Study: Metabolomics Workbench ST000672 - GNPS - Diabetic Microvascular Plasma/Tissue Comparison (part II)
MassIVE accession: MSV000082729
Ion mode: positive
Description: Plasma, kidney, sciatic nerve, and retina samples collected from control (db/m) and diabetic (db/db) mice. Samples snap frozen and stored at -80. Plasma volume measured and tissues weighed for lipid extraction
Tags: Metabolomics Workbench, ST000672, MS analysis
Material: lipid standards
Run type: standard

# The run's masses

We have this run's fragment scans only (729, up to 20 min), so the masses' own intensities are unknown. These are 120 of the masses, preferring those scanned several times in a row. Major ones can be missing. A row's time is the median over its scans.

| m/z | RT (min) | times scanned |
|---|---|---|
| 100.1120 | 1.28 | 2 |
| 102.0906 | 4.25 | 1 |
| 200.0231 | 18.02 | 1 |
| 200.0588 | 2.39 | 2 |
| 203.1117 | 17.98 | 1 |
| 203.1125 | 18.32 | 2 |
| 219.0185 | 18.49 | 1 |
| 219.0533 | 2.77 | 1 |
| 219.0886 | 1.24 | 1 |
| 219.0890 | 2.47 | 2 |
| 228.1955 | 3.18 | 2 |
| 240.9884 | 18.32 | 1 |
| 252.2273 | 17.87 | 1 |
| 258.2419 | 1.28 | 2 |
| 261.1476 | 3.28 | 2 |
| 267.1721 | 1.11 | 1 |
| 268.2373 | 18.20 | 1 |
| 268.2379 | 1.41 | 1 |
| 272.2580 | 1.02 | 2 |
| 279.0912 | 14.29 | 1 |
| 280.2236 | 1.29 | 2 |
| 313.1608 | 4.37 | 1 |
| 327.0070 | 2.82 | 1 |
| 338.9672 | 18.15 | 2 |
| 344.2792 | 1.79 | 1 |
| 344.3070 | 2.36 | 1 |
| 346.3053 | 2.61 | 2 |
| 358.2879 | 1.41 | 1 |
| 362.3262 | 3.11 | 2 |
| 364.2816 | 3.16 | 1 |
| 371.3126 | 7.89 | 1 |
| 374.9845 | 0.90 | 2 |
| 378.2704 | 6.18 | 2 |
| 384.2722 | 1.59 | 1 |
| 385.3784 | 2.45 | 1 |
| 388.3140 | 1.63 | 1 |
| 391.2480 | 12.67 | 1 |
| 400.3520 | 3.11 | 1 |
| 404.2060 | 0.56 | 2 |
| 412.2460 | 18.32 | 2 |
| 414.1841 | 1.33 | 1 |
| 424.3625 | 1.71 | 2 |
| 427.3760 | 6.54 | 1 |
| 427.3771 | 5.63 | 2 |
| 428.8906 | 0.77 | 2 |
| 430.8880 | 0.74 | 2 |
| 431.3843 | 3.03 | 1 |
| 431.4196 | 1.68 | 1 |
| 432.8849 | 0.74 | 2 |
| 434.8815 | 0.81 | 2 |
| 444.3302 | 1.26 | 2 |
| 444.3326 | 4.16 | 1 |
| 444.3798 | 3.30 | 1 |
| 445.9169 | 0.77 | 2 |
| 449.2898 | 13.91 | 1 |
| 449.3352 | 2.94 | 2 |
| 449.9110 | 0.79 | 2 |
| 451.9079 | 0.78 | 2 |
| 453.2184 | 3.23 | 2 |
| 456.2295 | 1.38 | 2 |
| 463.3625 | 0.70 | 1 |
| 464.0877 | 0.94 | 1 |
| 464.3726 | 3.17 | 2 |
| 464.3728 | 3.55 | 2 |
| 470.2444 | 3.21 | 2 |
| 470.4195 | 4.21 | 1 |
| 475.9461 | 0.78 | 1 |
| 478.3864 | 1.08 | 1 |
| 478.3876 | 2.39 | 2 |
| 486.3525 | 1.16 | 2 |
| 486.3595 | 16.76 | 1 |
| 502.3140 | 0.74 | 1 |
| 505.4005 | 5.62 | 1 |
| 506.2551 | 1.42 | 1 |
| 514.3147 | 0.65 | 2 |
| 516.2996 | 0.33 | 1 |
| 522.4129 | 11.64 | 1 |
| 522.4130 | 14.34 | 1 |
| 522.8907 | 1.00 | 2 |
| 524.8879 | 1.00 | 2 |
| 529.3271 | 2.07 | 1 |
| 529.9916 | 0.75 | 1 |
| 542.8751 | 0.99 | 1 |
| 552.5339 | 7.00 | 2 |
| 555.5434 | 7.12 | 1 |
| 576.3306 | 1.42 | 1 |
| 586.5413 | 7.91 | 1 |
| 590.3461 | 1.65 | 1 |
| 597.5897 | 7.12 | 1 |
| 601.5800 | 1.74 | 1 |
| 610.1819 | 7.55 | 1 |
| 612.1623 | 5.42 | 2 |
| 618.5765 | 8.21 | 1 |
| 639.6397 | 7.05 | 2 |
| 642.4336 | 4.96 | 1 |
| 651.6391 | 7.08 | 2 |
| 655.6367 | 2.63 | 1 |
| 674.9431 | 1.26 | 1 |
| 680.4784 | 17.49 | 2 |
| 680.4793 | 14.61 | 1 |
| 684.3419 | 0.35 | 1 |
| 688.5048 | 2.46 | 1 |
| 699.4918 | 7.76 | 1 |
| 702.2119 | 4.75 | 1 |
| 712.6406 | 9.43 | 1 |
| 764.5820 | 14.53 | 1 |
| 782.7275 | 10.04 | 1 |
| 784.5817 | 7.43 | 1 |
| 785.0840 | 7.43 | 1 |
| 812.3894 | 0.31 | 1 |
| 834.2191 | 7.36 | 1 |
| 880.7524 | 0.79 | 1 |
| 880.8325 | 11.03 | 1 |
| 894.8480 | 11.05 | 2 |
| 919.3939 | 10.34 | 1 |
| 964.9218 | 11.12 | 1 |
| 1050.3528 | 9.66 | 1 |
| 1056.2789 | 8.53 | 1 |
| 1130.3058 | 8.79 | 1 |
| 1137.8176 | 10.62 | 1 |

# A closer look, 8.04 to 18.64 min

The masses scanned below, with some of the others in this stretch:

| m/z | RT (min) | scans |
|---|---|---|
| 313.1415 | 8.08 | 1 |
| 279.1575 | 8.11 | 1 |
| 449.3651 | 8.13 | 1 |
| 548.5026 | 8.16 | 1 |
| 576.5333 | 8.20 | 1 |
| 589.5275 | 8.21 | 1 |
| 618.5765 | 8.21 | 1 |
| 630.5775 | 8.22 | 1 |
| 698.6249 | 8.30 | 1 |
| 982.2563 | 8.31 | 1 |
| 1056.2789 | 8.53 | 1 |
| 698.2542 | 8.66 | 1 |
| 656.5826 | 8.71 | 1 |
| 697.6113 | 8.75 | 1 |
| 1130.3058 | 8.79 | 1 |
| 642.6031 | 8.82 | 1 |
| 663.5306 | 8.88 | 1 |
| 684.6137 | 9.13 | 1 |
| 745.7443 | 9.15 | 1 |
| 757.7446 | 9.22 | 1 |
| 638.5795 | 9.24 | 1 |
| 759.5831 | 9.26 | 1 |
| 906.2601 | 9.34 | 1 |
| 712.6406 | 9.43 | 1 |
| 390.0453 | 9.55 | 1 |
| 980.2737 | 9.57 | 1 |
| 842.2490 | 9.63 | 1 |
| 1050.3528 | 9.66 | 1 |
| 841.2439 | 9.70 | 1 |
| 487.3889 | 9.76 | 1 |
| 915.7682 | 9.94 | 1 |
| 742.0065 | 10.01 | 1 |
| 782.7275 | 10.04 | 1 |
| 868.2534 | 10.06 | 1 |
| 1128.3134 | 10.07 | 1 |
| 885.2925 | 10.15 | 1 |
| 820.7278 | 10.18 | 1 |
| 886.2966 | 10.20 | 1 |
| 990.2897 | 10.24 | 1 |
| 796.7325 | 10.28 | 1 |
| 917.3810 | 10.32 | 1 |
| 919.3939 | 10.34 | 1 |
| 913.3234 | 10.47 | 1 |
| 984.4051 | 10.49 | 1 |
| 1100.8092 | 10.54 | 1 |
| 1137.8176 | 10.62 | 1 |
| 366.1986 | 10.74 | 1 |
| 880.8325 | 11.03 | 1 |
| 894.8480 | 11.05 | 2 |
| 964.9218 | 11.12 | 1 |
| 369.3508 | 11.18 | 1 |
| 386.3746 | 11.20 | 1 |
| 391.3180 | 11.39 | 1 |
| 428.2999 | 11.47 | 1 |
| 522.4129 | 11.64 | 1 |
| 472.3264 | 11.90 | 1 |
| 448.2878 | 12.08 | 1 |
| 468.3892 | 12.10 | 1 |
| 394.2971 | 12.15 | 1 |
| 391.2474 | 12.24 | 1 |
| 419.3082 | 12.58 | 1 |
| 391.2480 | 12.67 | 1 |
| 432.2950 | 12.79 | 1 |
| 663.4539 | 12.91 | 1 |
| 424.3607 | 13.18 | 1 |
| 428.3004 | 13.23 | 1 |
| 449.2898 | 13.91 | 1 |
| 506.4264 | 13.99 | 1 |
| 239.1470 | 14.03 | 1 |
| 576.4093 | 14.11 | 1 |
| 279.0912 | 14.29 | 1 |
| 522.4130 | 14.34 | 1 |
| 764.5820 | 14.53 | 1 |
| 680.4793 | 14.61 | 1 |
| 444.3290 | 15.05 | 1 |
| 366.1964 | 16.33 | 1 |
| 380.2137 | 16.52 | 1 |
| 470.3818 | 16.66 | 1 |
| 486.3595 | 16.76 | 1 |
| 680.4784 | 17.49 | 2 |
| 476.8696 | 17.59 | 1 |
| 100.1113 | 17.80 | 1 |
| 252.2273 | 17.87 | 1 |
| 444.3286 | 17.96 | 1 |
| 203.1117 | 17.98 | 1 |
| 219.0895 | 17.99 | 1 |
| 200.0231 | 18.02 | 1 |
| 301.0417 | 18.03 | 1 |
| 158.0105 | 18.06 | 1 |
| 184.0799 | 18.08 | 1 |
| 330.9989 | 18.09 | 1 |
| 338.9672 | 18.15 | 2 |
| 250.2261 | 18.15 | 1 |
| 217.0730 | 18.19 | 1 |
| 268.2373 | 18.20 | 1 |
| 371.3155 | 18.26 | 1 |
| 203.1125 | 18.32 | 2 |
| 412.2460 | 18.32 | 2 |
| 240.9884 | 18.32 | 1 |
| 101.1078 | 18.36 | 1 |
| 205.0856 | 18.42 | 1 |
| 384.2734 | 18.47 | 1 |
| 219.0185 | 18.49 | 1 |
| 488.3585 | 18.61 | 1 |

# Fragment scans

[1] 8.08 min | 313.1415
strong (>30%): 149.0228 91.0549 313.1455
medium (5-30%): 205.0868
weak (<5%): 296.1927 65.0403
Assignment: [M+H]+ of C19H20O4; probably Benzyl butyl phthalate, CCCCOC(=O)c1ccccc1C(=O)OCc1ccccc1 or a near isomer. (p = 0.81). Likely class: Benzene and substituted derivatives.
Possible structures for C19H20O4 [M+H]+ (probability):
Benzyl butyl phthalate, CCCCOC(=O)c1ccccc1C(=O)OCc1ccccc1: 0.45
something else: 0.55
Peaks:
313.1455 precursor
205.0868 C12H13O3+
149.0228 C8H5O3+
91.0549 C7H7+

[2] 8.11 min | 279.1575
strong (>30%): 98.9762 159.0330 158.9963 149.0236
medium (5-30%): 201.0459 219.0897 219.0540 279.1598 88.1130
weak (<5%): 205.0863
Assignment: Probably not a sample metabolite as such: calcium adduct ion, CaC10H27N2O4+. (p = 0.73)

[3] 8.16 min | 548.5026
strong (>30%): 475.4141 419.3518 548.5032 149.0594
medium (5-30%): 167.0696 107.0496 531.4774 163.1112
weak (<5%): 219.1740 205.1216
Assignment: [M+NH4]+ of C35H62O3; probably Irganox 1076, CCCCCCCCCCCCCCCCCCOC(=O)CCc1cc(C(C)(C)C)c(O)c(C(C)(C)C)c1 or a near isomer. (p = 0.87). Likely class: Fatty Acyls.
Possible structures for C35H62O3 [M+NH4]+ (probability):
Irganox 1076, CCCCCCCCCCCCCCCCCCOC(=O)CCc1cc(C(C)(C)C)c(O)c(C(C)(C)C)c1: 0.39
octadecyl 3-(2,3-ditert-butyl-4-hydroxyphenyl)propanoate, CCCCCCCCCCCCCCCCCCOC(=O)CCc1ccc(O)c(C(C)(C)C)c1C(C)(C)C: 0.03
something else: 0.58
Peaks:
548.5032 precursor
531.4774 C35H63O3+ (loss of NH3)
475.4141 C31H55O3+ (loss of C4H11N)
419.3518 C27H47O3+
219.1740 C15H23O+
205.1216 C13H17O2+
167.0696 C9H11O3+
163.1112 C11H15O+
149.0594 C9H9O2+
107.0496 C7H7O+

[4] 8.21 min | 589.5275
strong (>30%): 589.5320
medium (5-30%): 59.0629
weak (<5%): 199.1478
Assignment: The ion is C37H69N2O3+. This ion alone may not settle the call.

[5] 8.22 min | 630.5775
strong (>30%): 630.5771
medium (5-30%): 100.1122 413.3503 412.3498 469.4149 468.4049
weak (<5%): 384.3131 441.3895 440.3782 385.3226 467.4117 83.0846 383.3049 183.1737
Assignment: The ion is C39H77NNaO3+. This ion alone may not settle the call.

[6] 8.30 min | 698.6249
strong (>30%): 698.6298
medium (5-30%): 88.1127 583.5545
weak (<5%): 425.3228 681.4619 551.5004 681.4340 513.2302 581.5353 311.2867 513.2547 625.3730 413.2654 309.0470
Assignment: Best ion formula, uncertain: C42H84NO6+. This ion alone may not settle the call. (p = 0.64).
Peaks:
698.6298 precursor
581.5353 C40H69O2+
551.5004 C35H67O4+
88.1127 C5H14N+

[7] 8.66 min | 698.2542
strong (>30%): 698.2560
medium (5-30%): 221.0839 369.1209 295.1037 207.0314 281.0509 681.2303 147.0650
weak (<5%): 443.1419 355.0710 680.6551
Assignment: Reads as siloxane background ion. (p = 0.95)

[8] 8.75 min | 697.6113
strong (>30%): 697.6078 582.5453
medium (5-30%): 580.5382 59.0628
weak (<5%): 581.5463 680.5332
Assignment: Reads as inorganic or metal-containing ion. (p = 0.80)

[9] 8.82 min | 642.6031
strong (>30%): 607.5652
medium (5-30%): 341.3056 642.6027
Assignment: Best ion formula, uncertain: C39H80NO5+.
Peaks:
642.6027 precursor
607.5652 C39H75O4+ (loss of H2O + NH3)
341.3056 C21H41O3+

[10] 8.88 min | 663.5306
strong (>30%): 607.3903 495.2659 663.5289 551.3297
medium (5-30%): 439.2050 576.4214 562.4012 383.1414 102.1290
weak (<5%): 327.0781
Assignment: The ion is C39H76KO5+. This ion alone may not settle the call.

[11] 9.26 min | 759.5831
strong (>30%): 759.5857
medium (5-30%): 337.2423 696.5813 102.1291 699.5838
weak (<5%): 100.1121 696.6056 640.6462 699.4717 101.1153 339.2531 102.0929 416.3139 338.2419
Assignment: Small ions: 102.1291 C6H16N+, 102.0929 C5H12NO+, 100.1121 C6H14N+. Tentative formulas, best first: C43H80N2NaO7+ 0.08.

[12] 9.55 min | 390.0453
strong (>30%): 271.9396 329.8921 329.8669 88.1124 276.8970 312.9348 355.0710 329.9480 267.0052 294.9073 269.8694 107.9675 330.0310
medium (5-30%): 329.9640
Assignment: Small ions: 88.1124 C5H14N+.

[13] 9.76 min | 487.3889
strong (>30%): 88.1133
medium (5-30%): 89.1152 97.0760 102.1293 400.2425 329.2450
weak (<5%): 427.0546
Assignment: Small ions: 102.1293 C6H16N+, 88.1133 C5H14N+. Tentative formulas, best first: C30H51N2O3+ 0.34.

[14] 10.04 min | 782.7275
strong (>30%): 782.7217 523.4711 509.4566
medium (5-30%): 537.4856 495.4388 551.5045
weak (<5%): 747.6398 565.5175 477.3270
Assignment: Best ion formula, uncertain: C48H96NO6+.
Peaks:
782.7217 precursor
565.5175 C36H69O4+
551.5045 C35H67O4+
537.4856 C34H65O4+
523.4711 C33H63O4+
509.4566 C32H61O4+
495.4388 C31H59O4+

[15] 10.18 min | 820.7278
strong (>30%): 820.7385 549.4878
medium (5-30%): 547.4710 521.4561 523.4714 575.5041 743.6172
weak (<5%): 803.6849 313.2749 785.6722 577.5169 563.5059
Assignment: Ion C51H98NO6+, likely [M+NH4]+ of C51H94O6; structure open. (p = 0.94). Likely class: Glycerolipids.
Peaks:
820.7385 precursor
577.5169 C37H69O4+
575.5041 C37H67O4+
563.5059 C36H67O4+
549.4878 C35H65O4+
547.4710 C35H63O4+
523.4714 C33H63O4+
521.4561 C33H61O4+
313.2749 C19H37O3+

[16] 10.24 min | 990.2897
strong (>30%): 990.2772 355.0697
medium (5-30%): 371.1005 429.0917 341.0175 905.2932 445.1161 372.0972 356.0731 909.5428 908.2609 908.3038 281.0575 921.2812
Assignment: Reads as siloxane background ion. (p = 0.95)

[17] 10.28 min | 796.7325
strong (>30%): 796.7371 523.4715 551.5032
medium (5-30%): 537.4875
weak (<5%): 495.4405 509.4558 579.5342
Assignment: Ion C49H98NO6+, likely [M+NH4]+ of C49H94O6; structure open. (p = 0.95). Likely class: Glycerolipids.
Peaks:
796.7371 precursor
579.5342 C37H71O4+
551.5032 C35H67O4+
537.4875 C34H65O4+
523.4715 C33H63O4+
509.4558 C32H61O4+
495.4405 C31H59O4+

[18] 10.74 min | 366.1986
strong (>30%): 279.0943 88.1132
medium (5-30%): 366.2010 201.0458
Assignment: Tentative formulas, best first: C22H28N3S+ 0.57. Assuming C22H28N3S+: fragments: 279.0943 C17H15N2S+, 88.1132 C5H14N+.

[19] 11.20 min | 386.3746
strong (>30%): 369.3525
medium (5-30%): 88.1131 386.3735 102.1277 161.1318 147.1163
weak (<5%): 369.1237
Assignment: The ion is C27H48N+. (p = 1.00). Likely class: Steroids and steroid derivatives.
Possible structures for C27H47N [M+H]+ (probability):
CC(C)CCCC(C)C1CCC2C3CC=C4CC(N)CCC4(C)C3CCC12C: 0.46
CC(C)CCCCC1C(C)CC2C3CC=C4CC(N)CCC4(C)C3CCC12C: 0.04
CC(C)CCCC(C)C1CCC2C1(C)CCC1C3(C)CCCCC3=CCC12N: 0.04
something else: 0.46
Peaks:
369.3525 C27H45+ (loss of NH3)
161.1318 C12H17+
147.1163 C11H15+
102.1277 C6H16N+
88.1131 C5H14N+

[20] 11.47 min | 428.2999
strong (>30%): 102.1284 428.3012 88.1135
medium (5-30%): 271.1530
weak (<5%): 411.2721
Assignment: Tentative formulas, best first: C23H42NO6+ 0.76. Assuming C23H42NO6+: fragments: 411.2721 C23H39O6+, 271.1530 C14H23O5+.

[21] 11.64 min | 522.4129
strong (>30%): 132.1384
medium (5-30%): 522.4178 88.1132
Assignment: Tentative formulas, best first: C31H56NO5+ 0.69. Assuming C31H56NO5+: fragment formulas: 132.1384 C7H18NO+, 88.1132 C5H14N+.

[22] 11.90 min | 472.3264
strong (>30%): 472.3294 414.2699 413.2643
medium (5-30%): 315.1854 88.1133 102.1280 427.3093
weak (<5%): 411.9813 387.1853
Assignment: Precursor loses CH3NO to 427.3093. Small ions: 102.1280 C6H16N+, 88.1133 C5H14N+.

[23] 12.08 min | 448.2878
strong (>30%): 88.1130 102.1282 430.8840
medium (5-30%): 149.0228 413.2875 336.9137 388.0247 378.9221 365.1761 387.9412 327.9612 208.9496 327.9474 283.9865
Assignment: Small ions: 102.1282 C6H16N+, 88.1130 C5H14N+.

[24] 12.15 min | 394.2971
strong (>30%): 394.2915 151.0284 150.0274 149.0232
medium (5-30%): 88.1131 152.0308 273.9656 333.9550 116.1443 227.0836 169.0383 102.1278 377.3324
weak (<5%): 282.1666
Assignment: Small ions: 116.1443 C7H18N+, 102.1278 C6H16N+, 88.1131 C5H14N+.

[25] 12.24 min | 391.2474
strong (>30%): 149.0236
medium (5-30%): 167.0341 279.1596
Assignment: Tentative formulas, best first: C23H35O5+ 0.44.

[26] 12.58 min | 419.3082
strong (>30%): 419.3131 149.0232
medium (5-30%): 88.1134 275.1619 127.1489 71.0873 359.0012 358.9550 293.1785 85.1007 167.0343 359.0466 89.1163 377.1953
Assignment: Small ions: 127.1489 C9H19+, 88.1134 C5H14N+, 85.1007 C6H13+.

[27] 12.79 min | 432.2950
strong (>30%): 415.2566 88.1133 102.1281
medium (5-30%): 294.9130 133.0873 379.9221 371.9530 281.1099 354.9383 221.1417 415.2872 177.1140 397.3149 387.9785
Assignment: Small ions: 102.1281 C6H16N+, 88.1133 C5H14N+. Tentative formulas, best first: C22H42NO7+ 0.22.

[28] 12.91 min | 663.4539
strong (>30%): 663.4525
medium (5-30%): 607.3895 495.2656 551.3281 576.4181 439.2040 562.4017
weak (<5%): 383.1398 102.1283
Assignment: Best ion formula, uncertain: C42H64O4P+. This ion alone may not settle the call. (p = 0.68).
Peaks:
663.4525 precursor
607.3895 C38H56O4P+ (loss of C4H8)
551.3281 C34H48O4P+
495.2656 C30H40O4P+
439.2040 C26H32O4P+
383.1398 C22H24O4P+

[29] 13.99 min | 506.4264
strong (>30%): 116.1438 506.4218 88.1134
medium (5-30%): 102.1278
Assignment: Small ions: 116.1438 C7H18N+, 102.1278 C6H16N+, 88.1134 C5H14N+.

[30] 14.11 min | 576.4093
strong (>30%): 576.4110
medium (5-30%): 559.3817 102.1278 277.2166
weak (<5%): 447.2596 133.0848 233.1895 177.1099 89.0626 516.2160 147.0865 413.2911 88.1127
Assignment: The ion is C30H58NO9+. (p = 0.96).
Peaks:
576.4110 precursor
559.3817 C30H55O9+ (loss of NH3)
447.2596 C22H39O9+
413.2911 C23H41O6+
277.2166 C18H29O2+
233.1895 C16H25O+
133.0848 C6H13O3+

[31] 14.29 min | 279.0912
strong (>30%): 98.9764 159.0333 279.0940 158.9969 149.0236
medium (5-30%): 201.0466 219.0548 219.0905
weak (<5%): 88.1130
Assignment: Reads as metal adduct ion. (p = 0.56)

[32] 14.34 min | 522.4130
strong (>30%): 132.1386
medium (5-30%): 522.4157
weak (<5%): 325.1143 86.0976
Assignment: Tentative formulas, best first: C31H56NO5+ 0.66. Assuming C31H56NO5+: fragments: 132.1386 C7H18NO+, 86.0976 C5H12N+.

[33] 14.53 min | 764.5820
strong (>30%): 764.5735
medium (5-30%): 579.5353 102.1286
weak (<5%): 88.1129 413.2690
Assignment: Small ions: 102.1286 C6H16N+, 88.1129 C5H14N+.

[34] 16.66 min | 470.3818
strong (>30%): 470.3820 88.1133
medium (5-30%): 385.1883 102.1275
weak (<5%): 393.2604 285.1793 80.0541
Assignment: Small ions: 102.1275 C6H16N+, 88.1133 C5H14N+. Tentative formulas, best first: C27H52NO5+ 0.30.

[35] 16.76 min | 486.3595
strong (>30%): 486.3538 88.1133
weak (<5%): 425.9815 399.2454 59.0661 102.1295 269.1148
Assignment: Small ions: 88.1133 C5H14N+. Tentative formulas, best first: C27H52NO4S+ 0.23.

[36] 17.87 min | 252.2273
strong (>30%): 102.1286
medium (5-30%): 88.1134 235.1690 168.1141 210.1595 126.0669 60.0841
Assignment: Small ions: 102.1286 C6H16N+, 88.1134 C5H14N+.

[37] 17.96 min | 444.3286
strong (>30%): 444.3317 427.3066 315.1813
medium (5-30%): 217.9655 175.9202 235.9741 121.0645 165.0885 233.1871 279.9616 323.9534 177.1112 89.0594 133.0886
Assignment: Ion C24H46NO6+, likely [M+NH4]+ of C24H42O6; structure open. (p = 0.92).
Possible structures for C24H42O6 [M+NH4]+ (probability):
CC(C)(C)CC(C)(C)c1ccc(OCCOCCOCCOCCOCCO)cc1: 0.55
something else: 0.45
Peaks:
444.3317 precursor
427.3066 C24H43O6+ (loss of NH3)
315.1813 C16H27O6+
121.0645 C8H9O+

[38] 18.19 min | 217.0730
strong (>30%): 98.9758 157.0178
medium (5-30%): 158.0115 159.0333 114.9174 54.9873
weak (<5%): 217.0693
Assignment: Tentative formulas, best first: C9H14ClN2O2+ 0.28.

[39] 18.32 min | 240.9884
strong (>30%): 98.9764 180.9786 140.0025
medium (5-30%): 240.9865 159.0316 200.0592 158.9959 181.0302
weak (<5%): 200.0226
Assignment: Reads as metal adduct ion. (p = 0.51)

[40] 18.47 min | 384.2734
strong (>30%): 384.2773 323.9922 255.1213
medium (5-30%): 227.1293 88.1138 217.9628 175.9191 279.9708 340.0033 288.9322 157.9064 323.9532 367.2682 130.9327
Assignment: Small ions: 88.1138 C5H14N+.

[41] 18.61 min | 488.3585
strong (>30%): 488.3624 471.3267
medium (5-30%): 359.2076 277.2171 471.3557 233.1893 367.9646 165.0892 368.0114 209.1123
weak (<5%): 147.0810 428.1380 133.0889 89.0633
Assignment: Best ion formula, uncertain: C26H50NO7+.

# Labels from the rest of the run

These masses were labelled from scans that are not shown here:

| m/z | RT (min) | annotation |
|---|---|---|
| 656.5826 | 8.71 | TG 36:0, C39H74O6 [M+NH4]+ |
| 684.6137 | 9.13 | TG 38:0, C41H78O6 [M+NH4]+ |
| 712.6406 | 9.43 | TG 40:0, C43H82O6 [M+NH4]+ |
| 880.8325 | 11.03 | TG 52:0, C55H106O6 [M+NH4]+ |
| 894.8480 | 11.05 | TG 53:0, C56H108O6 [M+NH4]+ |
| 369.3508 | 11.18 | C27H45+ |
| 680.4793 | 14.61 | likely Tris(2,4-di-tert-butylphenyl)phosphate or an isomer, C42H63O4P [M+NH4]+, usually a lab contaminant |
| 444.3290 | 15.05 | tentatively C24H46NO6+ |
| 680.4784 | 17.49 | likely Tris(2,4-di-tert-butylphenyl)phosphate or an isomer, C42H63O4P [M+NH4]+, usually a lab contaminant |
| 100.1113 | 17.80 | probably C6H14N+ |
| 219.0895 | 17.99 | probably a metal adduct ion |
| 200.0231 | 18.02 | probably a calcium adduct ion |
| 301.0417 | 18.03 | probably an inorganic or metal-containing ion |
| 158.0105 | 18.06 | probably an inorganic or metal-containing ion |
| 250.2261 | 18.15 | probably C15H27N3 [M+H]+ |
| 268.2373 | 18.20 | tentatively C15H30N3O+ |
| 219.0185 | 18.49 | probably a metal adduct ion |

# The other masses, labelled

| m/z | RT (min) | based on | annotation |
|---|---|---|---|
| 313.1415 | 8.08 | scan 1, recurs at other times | likely Benzyl butyl phthalate or an isomer, C19H20O4 [M+H]+, usually a lab contaminant (perhaps background, or a peak's tail) |
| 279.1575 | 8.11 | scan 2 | probably a calcium adduct ion |
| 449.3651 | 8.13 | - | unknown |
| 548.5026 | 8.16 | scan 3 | likely Irganox 1076 or an isomer, C35H62O3 [M+NH4]+, usually a lab contaminant |
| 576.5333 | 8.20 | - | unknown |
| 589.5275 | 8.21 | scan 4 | probably C37H69N2O3+ |
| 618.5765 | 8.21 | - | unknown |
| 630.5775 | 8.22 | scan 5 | probably C39H77NNaO3+ |
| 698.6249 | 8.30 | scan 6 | tentatively C42H84NO6+ |
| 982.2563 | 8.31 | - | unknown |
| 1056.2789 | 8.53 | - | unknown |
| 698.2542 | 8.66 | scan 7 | probably a siloxane background ion |
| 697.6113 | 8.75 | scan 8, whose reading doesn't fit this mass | unknown |
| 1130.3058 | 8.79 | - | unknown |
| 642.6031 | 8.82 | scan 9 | tentatively C39H80NO5+ |
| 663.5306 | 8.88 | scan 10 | probably C39H76KO5+ |
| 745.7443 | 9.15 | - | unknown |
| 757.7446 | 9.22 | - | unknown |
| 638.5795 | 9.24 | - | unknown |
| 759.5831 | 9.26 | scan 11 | unknown |
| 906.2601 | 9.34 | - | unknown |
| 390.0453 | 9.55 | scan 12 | unknown |
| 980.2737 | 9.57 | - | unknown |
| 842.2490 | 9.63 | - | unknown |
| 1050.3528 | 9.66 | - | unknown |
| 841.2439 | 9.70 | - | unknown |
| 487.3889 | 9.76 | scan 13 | unknown |
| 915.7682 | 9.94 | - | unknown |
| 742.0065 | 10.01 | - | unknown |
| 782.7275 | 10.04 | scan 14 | tentatively C48H96NO6+ |
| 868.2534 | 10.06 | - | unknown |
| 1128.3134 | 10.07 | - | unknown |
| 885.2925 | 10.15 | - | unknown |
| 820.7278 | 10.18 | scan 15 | probably C51H94O6 [M+NH4]+ |
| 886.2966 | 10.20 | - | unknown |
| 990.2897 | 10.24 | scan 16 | probably a siloxane background ion |
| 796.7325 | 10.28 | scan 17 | probably C49H94O6 [M+NH4]+ |
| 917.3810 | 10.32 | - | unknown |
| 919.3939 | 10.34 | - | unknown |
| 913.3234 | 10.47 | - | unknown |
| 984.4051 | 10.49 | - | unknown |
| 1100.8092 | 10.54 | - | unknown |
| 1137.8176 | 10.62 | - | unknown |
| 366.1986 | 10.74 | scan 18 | unknown |
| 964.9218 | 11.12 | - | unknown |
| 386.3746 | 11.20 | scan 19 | C27H48N+ |
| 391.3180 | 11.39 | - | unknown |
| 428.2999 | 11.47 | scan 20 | unknown |
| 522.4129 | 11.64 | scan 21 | unknown |
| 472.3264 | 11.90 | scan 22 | unknown |
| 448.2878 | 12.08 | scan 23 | unknown |
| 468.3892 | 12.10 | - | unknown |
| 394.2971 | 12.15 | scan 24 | unknown |
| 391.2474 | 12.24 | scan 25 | unknown |
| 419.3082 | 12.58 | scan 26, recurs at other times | unknown (perhaps background, or a peak's tail) |
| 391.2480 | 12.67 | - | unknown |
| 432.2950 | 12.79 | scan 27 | unknown |
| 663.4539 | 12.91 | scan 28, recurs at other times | tentatively C42H64O4P+ (perhaps background, or a peak's tail) |
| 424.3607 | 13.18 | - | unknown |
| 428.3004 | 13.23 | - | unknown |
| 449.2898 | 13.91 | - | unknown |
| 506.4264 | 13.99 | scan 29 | unknown |
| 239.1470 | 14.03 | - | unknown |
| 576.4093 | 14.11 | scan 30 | C30H58NO9+ |
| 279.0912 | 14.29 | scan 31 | probably a metal adduct ion |
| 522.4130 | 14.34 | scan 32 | unknown |
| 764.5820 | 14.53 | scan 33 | unknown |
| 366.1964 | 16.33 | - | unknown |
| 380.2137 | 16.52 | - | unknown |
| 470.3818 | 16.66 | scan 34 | unknown |
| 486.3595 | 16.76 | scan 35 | unknown |
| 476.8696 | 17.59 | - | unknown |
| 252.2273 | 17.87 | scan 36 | unknown |
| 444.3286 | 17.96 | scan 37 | probably C24H42O6 [M+NH4]+ |
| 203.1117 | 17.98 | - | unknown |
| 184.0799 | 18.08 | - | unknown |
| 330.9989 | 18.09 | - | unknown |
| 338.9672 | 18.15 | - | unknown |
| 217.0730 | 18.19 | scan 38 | unknown |
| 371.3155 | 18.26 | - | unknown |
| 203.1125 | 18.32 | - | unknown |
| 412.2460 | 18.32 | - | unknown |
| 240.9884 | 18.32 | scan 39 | probably a metal adduct ion |
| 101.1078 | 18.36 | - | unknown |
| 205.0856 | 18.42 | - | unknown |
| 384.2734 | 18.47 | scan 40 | unknown |
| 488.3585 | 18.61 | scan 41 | tentatively C26H50NO7+ |